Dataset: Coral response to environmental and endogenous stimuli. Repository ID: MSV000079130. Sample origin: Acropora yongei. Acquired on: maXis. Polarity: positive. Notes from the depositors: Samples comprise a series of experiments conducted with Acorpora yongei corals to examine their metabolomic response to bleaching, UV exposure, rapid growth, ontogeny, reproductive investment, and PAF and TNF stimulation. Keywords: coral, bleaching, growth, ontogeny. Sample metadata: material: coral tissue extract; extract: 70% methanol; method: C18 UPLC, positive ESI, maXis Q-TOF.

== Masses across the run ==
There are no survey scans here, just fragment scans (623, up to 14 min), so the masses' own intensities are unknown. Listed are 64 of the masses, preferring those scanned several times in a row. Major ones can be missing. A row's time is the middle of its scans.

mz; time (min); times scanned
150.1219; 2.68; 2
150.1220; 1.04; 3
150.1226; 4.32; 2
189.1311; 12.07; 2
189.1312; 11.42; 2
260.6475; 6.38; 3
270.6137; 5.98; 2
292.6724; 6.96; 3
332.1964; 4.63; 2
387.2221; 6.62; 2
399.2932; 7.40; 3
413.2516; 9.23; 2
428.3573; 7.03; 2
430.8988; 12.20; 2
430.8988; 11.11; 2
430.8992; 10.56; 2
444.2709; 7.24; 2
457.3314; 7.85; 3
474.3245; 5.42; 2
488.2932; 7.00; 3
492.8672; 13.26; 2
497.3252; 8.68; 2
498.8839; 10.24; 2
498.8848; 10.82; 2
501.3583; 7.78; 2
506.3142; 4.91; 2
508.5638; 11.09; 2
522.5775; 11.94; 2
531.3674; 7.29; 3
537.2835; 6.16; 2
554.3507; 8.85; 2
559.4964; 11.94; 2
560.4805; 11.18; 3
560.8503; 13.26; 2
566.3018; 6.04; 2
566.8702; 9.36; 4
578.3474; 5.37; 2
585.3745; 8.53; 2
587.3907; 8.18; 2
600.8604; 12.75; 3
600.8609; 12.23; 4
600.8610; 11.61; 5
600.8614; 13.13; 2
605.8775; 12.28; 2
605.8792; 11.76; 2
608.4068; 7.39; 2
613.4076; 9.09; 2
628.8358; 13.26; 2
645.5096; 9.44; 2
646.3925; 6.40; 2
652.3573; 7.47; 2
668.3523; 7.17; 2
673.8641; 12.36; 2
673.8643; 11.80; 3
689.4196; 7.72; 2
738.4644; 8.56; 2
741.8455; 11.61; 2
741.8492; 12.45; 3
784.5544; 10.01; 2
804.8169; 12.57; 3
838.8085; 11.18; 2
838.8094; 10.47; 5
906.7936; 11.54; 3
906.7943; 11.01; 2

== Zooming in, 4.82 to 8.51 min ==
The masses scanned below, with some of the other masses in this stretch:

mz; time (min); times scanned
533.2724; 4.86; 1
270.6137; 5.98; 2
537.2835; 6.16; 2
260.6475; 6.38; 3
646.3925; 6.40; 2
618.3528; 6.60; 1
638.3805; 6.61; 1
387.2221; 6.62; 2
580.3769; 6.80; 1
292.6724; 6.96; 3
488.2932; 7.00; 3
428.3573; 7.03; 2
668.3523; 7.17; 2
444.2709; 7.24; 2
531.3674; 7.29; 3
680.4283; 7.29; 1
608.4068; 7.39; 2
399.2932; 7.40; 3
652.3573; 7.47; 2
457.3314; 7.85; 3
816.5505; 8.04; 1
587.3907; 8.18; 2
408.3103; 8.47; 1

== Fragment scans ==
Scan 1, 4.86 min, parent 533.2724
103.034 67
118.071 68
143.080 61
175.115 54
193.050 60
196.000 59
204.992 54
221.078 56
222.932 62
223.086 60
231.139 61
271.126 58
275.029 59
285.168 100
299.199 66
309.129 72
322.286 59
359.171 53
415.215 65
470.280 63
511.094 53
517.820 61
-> Best ion formula, uncertain: C27H42NaO9+. The call may need more than this one scan.

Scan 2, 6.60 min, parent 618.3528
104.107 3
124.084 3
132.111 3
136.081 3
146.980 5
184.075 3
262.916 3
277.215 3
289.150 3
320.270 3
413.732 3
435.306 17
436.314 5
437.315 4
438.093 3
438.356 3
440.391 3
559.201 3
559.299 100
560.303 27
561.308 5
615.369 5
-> Tentatively the lipid LPC 24:6 (C32H54NO7P, [M+Na]+). Another ion of the same compound would help confirm this.
Peak assignments:
146.980 C2H5NaO4P+

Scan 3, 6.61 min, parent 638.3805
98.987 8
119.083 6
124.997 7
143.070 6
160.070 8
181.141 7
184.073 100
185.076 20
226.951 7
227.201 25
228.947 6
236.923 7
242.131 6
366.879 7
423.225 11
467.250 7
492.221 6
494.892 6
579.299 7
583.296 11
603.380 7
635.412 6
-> Probably PC 26:6, C34H56NO8P, as [M+H]+.
Peak assignments:
227.201 C14H27O2+
184.073 C5H15NO4P+
143.070 C7H11O3+

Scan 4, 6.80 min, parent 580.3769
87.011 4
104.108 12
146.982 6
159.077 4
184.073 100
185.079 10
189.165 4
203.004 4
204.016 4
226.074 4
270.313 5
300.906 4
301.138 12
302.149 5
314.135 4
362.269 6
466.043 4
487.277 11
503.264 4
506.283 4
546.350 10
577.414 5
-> Best ion formula, uncertain: C32H55NO6P+.
Peak assignments:
362.269 C22H36NO3+
302.149 C14H25NO4P+
270.313 C18H40N+
184.073 C5H15NO4P+
104.108 C5H14NO+

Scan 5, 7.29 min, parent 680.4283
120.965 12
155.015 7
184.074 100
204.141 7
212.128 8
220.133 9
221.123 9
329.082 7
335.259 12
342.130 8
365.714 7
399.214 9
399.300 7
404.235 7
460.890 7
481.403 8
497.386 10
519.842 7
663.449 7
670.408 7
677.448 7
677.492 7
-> Best ion formula, uncertain: C37H63NO8P+.
Peak assignments:
404.235 C23H35NO3P+
399.300 C23H44O3P+
335.259 C21H35O3+
220.133 C13H18NO2+
212.128 C11H18NO3+

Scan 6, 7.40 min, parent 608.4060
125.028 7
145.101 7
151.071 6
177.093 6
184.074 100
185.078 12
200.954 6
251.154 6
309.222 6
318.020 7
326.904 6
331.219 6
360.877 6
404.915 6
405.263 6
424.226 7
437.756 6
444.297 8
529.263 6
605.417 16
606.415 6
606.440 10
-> Tentatively the lipid LPC 26:5 (C34H60NO7P, [M+H-H2O]+). A better scan would help confirm this.
Peak assignments:
424.226 C22H35NO5P+
145.101 C11H13+

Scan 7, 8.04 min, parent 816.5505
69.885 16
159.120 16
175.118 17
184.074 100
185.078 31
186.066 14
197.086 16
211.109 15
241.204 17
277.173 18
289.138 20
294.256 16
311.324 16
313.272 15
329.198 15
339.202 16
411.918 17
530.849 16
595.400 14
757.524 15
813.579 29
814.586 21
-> Best ion formula, uncertain: C45H80NNaO8P+. Another ion of the same compound would help confirm this.

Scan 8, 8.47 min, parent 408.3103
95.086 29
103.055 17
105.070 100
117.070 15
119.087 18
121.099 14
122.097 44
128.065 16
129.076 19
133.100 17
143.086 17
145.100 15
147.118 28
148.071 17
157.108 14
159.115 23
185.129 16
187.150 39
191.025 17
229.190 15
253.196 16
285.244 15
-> Best ion formula, uncertain: C24H42NO4+.
Peak assignments:
285.244 C17H33O3+
187.150 C14H19+
147.118 C11H15+
145.100 C11H13+
143.086 C11H11+
133.100 C10H13+
122.097 C8H12N+
119.087 C9H11+
117.070 C9H9+
105.070 C8H9+
103.055 C8H7+
95.086 C7H11+

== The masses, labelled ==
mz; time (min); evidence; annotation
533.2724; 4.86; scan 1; tentatively C27H42NaO9+
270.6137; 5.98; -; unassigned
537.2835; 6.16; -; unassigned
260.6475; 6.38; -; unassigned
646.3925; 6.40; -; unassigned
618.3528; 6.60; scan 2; tentatively LPC 24:6, C32H54NO7P [M+Na]+
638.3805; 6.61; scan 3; likely PC 26:6, C34H56NO8P [M+H]+
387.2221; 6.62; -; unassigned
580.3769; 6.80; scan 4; tentatively C32H55NO6P+
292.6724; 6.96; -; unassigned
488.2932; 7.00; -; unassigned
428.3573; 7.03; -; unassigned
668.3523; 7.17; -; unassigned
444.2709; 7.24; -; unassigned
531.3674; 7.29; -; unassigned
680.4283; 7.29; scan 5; tentatively C37H63NO8P+
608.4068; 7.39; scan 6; tentatively LPC 26:5, C34H60NO7P [M+H-H2O]+
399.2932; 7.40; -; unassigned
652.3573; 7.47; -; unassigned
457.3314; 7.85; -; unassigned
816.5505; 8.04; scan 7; tentatively C45H80NNaO8P+
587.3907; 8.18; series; likely an ethoxylated polymer, in a series with steps of C2H4O
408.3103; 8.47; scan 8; tentatively C24H42NO4+